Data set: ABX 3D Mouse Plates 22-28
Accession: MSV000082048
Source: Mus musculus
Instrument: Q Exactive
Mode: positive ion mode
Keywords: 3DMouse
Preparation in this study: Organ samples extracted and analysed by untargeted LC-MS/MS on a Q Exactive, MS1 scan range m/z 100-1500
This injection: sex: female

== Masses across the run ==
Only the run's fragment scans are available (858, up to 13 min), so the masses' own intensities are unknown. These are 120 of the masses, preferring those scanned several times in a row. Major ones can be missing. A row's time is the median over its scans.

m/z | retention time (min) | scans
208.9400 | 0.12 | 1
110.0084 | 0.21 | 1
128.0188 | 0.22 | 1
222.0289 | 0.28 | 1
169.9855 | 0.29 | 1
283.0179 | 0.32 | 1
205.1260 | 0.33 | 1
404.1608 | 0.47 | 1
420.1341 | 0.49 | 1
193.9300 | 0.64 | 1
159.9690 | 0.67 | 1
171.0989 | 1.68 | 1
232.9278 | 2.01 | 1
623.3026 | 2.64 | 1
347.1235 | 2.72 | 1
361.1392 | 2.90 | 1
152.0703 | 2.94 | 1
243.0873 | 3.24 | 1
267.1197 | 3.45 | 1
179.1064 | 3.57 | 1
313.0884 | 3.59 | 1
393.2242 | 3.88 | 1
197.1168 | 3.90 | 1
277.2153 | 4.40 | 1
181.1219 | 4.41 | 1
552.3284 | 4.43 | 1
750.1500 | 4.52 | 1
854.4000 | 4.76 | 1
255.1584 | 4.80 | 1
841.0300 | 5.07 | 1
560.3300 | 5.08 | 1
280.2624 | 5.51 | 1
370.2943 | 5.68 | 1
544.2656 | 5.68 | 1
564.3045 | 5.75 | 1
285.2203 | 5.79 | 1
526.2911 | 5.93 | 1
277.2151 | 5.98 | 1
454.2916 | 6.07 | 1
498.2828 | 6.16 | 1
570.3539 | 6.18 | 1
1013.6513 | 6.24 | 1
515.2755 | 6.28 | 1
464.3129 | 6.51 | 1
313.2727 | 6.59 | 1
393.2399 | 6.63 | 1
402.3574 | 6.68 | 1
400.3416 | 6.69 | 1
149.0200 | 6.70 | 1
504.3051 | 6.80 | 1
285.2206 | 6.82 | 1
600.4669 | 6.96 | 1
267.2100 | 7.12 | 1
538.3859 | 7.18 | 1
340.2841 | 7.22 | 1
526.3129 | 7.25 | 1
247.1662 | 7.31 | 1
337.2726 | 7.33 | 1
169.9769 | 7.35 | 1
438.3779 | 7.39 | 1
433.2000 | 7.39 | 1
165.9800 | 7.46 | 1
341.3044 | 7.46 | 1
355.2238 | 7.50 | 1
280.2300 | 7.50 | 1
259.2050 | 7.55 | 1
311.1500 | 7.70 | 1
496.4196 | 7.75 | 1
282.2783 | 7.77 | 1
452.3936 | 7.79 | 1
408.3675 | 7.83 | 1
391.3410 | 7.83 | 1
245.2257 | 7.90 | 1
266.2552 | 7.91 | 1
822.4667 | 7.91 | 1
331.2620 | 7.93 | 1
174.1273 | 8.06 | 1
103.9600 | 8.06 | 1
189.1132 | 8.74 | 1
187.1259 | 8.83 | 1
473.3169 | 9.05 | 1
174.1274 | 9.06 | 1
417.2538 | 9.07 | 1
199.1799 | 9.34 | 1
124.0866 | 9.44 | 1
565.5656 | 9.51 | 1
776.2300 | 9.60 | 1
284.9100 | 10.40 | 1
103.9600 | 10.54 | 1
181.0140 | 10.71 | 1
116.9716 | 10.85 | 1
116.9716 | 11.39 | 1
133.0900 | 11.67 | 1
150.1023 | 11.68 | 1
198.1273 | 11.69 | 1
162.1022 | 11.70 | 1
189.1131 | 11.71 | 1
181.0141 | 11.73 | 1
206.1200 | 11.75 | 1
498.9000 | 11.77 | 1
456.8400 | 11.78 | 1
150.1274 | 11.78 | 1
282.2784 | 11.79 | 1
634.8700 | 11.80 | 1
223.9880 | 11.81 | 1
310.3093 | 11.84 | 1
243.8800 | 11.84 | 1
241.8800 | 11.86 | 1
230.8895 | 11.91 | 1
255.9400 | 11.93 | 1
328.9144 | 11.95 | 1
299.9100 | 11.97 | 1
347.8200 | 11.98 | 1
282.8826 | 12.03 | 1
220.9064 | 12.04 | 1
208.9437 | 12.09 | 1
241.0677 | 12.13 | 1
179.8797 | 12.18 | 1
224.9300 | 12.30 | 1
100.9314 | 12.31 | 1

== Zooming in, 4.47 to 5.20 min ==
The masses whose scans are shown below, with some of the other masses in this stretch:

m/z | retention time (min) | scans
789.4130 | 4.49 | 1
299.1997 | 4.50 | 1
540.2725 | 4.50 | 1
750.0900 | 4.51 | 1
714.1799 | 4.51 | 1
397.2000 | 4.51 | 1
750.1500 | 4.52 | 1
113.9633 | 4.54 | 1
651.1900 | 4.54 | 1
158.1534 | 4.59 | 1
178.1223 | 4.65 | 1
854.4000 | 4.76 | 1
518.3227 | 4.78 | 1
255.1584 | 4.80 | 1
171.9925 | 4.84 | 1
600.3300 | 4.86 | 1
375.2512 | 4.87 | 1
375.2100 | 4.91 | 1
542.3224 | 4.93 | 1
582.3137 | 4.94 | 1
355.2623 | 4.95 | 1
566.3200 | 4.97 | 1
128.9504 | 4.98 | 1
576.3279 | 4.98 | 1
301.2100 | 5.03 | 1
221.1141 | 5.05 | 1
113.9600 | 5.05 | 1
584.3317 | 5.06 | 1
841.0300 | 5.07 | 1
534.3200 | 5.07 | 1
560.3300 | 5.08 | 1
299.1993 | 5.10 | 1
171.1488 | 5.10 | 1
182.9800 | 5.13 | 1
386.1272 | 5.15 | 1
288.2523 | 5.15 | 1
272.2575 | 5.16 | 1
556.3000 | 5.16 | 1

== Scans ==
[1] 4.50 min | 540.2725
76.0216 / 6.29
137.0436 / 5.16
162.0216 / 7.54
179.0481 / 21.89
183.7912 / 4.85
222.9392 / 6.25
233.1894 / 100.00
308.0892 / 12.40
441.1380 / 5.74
Tentative composition C26H42N3O7S+. Estimated probability 0.78.
Fragment ions:
  76.0216 = C2H6NS+
  137.0436 = C4H9O5+
  162.0216 = C5H8NO3S+
  233.1894 = C16H25O+
  308.0892 = C15H16O7+•

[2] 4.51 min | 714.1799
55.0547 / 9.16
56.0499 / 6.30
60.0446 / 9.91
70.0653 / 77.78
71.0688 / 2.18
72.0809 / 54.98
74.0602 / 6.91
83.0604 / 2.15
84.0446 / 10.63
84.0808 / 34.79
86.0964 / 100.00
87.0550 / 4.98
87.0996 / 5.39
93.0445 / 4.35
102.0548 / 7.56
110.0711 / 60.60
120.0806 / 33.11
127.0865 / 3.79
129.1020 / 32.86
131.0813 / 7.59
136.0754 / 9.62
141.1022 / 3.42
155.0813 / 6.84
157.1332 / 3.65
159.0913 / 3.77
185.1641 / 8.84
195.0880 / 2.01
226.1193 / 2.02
By mass alone: 155.0813 C7H11N2O2+, 136.0754 C8H10NO+, 131.0813 C5H11N2O2+, 129.1020 C6H13N2O+, 120.0806 C8H10N+, 110.0711 C5H8N3+, 102.0548 C4H8NO2+, 86.0964 C5H12N+, 84.0808 C5H10N+, 84.0446 C4H6NO+, 74.0602 C3H8NO+, 72.0809 C4H10N+, 70.0653 C4H8N+, 60.0446 C2H6NO+, 56.0499 C3H6N+, 55.0547 C4H7+. Formula: undetermined. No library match.

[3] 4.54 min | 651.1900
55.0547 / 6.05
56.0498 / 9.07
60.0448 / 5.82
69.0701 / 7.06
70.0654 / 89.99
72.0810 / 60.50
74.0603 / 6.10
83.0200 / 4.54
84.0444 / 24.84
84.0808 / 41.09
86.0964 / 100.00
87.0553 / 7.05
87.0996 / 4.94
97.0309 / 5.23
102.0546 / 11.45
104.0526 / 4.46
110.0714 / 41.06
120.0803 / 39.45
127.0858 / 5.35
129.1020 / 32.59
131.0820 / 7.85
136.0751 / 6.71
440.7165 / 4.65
By mass alone: 129.1020 C6H13N2O+, 120.0803 C8H10N+, 102.0546 C4H8NO2+, 87.0553 C3H7N2O+, 86.0964 C5H12N+, 84.0808 C5H10N+, 84.0444 C4H6NO+, 74.0603 C3H8NO+, 72.0810 C4H10N+, 70.0654 C4H8N+, 69.0701 C5H9+, 60.0448 C2H6NO+, 56.0498 C3H6N+, 55.0547 C4H7+. Formula: undetermined. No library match.

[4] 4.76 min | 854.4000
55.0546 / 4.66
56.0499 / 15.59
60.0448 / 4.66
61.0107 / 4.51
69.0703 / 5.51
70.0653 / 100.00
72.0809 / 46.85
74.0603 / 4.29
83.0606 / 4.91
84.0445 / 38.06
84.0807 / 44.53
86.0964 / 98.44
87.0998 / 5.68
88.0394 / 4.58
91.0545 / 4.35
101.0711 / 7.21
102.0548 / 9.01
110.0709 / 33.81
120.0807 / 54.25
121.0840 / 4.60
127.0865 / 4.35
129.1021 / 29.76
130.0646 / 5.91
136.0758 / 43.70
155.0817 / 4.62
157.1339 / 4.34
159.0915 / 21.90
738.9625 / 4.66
By mass alone: 159.0915 C10H11N2+, 136.0758 C8H10NO+, 130.0646 C9H8N+, 129.1021 C6H13N2O+, 120.0807 C8H10N+, 110.0709 C5H8N3+, 102.0548 C4H8NO2+, 101.0711 C4H9N2O+, 86.0964 C5H12N+, 84.0807 C5H10N+, 84.0445 C4H6NO+, 72.0809 C4H10N+, 70.0653 C4H8N+, 69.0703 C5H9+, 56.0499 C3H6N+. Formula: undetermined. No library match.

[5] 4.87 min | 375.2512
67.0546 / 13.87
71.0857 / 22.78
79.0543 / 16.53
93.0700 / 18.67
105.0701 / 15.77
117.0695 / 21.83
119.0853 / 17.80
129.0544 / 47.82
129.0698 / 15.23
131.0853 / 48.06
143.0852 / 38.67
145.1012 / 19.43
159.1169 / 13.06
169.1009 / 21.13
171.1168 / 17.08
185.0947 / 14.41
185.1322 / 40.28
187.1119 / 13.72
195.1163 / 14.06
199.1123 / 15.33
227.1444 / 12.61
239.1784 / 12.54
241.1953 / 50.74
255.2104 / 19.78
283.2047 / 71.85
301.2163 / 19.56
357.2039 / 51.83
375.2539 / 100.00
Tentative composition C23H35O4+. Estimated probability 0.73.
Fragment ions:
  67.0546 = C5H7+
  71.0857 = C5H11+
  79.0543 = C6H7+
  93.0700 = C7H9+
  105.0701 = C8H9+
  117.0695 = C9H9+
  119.0853 = C9H11+
  129.0544 = C6H9O3+
  129.0698 = C10H9+
  131.0853 = C10H11+
  143.0852 = C11H11+
  145.1012 = C11H13+
  159.1169 = C12H15+
  169.1009 = C13H13+
  171.1168 = C13H15+
  185.1322 = C14H17+ loss of C9H18O4
  187.1119 = C13H15O+ loss of C10H20O3
  195.1163 = C15H15+
  199.1123 = C14H15O+ loss of C9H20O3
  239.1784 = C18H23+ loss of C5H12O4
  241.1953 = C18H25+ loss of C5H10O4
  255.2104 = C19H27+ loss of C4H8O4
  283.2047 = C20H27O+ loss of C3H8O3
  301.2163 = C20H29O2+ loss of C3H6O2
  375.2539 = C23H35O4+ (precursor)

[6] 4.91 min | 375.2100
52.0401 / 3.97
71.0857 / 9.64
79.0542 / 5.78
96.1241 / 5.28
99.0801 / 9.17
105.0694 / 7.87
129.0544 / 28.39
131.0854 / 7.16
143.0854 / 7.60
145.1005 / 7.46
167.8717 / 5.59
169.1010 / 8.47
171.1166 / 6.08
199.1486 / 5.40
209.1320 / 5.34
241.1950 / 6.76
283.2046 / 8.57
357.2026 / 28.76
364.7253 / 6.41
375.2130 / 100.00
By mass alone: 171.1166 C13H15+, 169.1010 C13H13+, 145.1005 C11H13+, 143.0854 C11H11+, 131.0854 C10H11+, 129.0544 C6H9O3+, 105.0694 C8H9+, 99.0801 C6H11O+, 79.0542 C6H7+, 71.0857 C5H11+. Formula: undetermined. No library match.

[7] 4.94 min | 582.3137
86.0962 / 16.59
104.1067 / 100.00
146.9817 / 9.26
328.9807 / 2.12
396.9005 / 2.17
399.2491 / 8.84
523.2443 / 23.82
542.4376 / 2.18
A weak lead: PC 20:3, C28H50NO8P, [M+Na]+. Estimated probability 0.59.
Fragment ions:
  86.0962 = C5H12N+
  104.1067 = C5H14NO+
  146.9817 = C2H5NaO4P+
  523.2443 = C25H41NaO8P+ loss of C3H9N

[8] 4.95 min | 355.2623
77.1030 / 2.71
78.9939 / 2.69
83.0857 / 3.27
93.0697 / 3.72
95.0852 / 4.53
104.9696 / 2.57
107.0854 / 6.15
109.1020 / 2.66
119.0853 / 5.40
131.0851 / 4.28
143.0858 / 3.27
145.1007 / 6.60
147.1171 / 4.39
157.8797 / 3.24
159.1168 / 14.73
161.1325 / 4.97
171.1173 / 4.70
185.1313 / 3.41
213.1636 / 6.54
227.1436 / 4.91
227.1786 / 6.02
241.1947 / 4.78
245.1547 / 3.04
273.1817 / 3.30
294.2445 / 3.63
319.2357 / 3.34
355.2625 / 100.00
C24H35O2+; most likely C24H38O4 as [M+H-2H2O]+. No structure assigned. Estimated probability 0.84.
Fragment ions:
  83.0857 = C6H11+
  93.0697 = C7H9+
  95.0852 = C7H11+
  107.0854 = C8H11+
  109.1020 = C8H13+
  119.0853 = C9H11+
  131.0851 = C10H11+
  143.0858 = C11H11+
  145.1007 = C11H13+
  147.1171 = C11H15+
  159.1168 = C12H15+ loss of C12H20O2
  161.1325 = C12H17+ loss of C12H18O2
  171.1173 = C13H15+ loss of C11H20O2
  185.1313 = C14H17+ loss of C10H18O2
  213.1636 = C16H21+ loss of C8H14O2
  227.1436 = C16H19O+ loss of C8H16O
  227.1786 = C17H23+ loss of C7H12O2
  241.1947 = C18H25+ loss of C6H10O2
  355.2625 = C24H35O2+ (precursor)

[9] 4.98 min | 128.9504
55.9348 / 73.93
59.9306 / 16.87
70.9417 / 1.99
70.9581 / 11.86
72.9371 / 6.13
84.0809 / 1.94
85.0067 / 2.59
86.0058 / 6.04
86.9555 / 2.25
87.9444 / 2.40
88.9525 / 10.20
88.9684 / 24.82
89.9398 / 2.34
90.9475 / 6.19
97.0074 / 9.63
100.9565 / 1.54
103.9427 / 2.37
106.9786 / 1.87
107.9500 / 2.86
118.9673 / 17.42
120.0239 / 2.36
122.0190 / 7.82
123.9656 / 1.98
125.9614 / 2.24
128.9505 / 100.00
Reads as inorganic or metal-containing ion. Estimated probability 0.80.

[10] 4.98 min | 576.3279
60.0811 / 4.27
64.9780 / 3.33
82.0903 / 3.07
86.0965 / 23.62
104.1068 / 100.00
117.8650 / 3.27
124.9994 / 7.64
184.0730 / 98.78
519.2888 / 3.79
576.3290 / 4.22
C28H51NO9P+; most likely C28H50NO9P as [M+H]+. No structure assigned. Estimated probability 0.98.
Fragment ions:
  60.0811 = C3H10N+
  86.0965 = C5H12N+
  104.1068 = C5H14NO+
  124.9994 = C2H6O4P+
  184.0730 = C5H15NO4P+
  576.3290 = C28H51NO9P+ (precursor)

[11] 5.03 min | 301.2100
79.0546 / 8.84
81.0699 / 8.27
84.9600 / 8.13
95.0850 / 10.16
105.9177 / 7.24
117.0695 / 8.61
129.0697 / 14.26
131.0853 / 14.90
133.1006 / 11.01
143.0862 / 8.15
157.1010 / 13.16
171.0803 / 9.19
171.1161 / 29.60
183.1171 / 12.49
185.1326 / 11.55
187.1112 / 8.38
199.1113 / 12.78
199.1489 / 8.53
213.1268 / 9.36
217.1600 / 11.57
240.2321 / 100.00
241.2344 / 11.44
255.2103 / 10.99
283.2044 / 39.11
By mass alone: 95.0850 C7H11+, 81.0699 C6H9+, 79.0546 C6H7+. Formula: undetermined. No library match.

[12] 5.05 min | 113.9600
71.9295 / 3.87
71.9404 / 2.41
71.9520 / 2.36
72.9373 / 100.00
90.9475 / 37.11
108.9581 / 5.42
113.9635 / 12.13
Reads as inorganic or metal-containing ion. Estimated probability 0.80.

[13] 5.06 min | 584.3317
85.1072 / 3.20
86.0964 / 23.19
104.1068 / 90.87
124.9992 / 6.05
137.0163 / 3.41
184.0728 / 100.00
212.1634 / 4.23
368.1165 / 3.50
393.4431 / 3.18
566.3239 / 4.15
A weak lead: LPC 22:6;O, C30H50NO8P, [M+H]+. Estimated probability 0.58.
Fragment ions:
  86.0964 = C5H12N+
  104.1068 = C5H14NO+
  124.9992 = C2H6O4P+
  184.0728 = C5H15NO4P+
  212.1634 = C12H22NO2+
  566.3239 = C30H49NO7P+ loss of H2O

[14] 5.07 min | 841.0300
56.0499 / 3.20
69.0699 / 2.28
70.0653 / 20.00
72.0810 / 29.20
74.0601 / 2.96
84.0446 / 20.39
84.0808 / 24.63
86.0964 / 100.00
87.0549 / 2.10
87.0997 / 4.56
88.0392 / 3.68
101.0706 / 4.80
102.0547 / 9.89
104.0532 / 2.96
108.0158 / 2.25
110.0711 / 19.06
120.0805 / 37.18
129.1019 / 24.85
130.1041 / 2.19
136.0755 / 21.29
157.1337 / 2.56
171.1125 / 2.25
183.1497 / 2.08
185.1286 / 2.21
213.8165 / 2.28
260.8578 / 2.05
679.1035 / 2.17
By mass alone: 136.0755 C8H10NO+, 129.1019 C6H13N2O+, 120.0805 C8H10N+, 110.0711 C5H8N3+, 102.0547 C4H8NO2+, 86.0964 C5H12N+, 84.0808 C5H10N+, 84.0446 C4H6NO+, 72.0810 C4H10N+, 70.0653 C4H8N+. Formula: undetermined. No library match.

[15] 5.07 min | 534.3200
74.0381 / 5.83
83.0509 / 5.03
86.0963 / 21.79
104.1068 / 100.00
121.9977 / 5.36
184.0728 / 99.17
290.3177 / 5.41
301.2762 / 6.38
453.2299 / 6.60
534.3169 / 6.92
Probably PC 18:2, C26H48NO8P, as [M+H]+. Estimated probability 0.87.
Fragment ions:
  86.0963 = C5H12N+
  104.1068 = C5H14NO+
  184.0728 = C5H15NO4P+
  534.3169 = C26H49NO8P+ (precursor)

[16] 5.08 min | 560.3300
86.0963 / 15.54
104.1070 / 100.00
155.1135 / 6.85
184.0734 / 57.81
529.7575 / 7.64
C28H51NO8P+; most likely C28H50NO8P as [M+H]+. No structure assigned. Estimated probability 0.97. Class: Glycerophospholipids.
Fragment ions:
  86.0963 = C5H12N+
  104.1070 = C5H14NO+
  184.0734 = C5H15NO4P+

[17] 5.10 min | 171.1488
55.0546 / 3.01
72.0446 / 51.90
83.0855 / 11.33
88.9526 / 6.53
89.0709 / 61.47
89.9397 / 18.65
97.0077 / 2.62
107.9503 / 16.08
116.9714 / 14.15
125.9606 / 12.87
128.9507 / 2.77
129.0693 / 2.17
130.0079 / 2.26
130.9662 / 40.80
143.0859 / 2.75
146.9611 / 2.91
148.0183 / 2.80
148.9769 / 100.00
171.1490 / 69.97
Tentative composition C9H19N2O+.

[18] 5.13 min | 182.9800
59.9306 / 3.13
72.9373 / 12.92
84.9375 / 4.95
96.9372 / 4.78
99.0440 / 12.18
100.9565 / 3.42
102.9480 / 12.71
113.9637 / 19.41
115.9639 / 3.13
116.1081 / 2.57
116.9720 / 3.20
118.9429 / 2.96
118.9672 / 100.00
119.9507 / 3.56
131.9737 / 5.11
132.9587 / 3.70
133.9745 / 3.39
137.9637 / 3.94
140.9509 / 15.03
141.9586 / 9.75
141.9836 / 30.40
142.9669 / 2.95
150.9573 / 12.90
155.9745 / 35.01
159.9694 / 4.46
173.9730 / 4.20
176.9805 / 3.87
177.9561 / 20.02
Reads as inorganic or metal-containing ion. Estimated probability 0.80.

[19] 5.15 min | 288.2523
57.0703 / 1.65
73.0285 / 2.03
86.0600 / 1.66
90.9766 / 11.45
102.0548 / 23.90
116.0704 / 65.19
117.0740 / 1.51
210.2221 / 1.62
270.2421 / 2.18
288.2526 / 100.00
[M+H]+ of C16H33NO3; probably 2-(dodecylamino)-3-hydroxybutanoic acid, CCCCCCCCCCCCNC(C(=O)O)C(C)O or a near isomer. Estimated probability 0.80. Class: Carboxylic acids and derivatives.
Chance of each structure for C16H33NO3 [M+H]+:
  2-(dodecylamino)-3-hydroxybutanoic acid, CCCCCCCCCCCCNC(C(=O)O)C(C)O, p=0.35
  3-[2-hydroxydodecyl(methyl)amino]propanoic acid, CCCCCCCCCCC(O)CN(C)CCC(=O)O, p=0.06
  not listed, p=0.59
Fragment ions:
  102.0548 = C4H8NO2+ loss of C12H26O
  116.0704 = C5H10NO2+ loss of C11H24O
  288.2526 = C16H34NO3+ (precursor)

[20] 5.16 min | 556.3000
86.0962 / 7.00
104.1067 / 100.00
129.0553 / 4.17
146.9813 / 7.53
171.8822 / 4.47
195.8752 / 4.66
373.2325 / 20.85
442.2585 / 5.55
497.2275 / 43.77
C26H48NNaO8P+; most likely C26H48NO8P as [M+Na]+. No structure assigned. Estimated probability 0.82. Class: Glycerophospholipids.
Chance of each structure for C26H48NO8P [M+Na]+:
  CCCCCc1oc(CCCCCCC(=O)OCC(O)COP(=O)([O-])OCC[N+](C)(C)C)c(C)c1C (in silico), p=0.12
  CCCCCc1oc(CCCCCCC(=O)OC(CO)COP(=O)([O-])OCC[N+](C)(C)C)c(C)c1C (in silico), p=0.05
  not listed, p=0.83
Fragment ions:
  86.0962 = C5H12N+
  104.1067 = C5H14NO+
  129.0553 = C6H9O3+
  146.9813 = C2H5NaO4P+
  497.2275 = C23H39NaO8P+ loss of C3H9N

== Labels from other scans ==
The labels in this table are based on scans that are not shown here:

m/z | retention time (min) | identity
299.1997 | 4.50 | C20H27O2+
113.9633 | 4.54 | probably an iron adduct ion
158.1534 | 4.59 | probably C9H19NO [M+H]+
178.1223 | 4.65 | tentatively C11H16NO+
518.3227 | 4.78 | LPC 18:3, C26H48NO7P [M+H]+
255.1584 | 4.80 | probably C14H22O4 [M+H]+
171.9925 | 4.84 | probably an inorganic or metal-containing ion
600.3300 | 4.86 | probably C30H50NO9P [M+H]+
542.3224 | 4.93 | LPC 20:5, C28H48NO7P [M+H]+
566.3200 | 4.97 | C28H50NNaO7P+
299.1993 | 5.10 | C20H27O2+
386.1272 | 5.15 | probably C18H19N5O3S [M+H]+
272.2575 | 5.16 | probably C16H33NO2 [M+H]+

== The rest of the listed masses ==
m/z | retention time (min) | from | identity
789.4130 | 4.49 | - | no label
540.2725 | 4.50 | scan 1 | tentatively C26H42N3O7S+
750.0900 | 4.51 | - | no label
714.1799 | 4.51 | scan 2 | no label
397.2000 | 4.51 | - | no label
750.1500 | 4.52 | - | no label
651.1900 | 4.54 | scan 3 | no label
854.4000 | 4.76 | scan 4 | no label
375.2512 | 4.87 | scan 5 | tentatively C23H35O4+
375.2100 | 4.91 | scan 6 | no label
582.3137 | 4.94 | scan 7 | tentatively PC 20:3, C28H50NO8P [M+Na]+
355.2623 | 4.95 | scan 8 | probably C24H38O4 [M+H-2H2O]+
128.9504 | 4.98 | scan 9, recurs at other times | probably an inorganic or metal-containing ion (perhaps background, or a peak's tail)
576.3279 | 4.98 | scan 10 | probably C28H50NO9P [M+H]+
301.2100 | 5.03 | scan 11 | no label
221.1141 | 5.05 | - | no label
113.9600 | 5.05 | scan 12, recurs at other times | probably an inorganic or metal-containing ion (perhaps background, or a peak's tail)
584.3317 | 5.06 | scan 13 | tentatively LPC 22:6;O, C30H50NO8P [M+H]+
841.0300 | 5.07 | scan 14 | no label
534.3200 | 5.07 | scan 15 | likely PC 18:2, C26H48NO8P [M+H]+
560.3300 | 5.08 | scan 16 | probably C28H50NO8P [M+H]+
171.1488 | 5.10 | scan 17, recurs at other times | tentatively C9H19N2O+ (perhaps background, or a peak's tail)
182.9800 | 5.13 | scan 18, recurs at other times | probably an inorganic or metal-containing ion (perhaps background, or a peak's tail)
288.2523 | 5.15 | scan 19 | likely 2-(dodecylamino)-3-hydroxybutanoic acid or an isomer, C16H33NO3 [M+H]+
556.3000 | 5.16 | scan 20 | probably C26H48NO8P [M+Na]+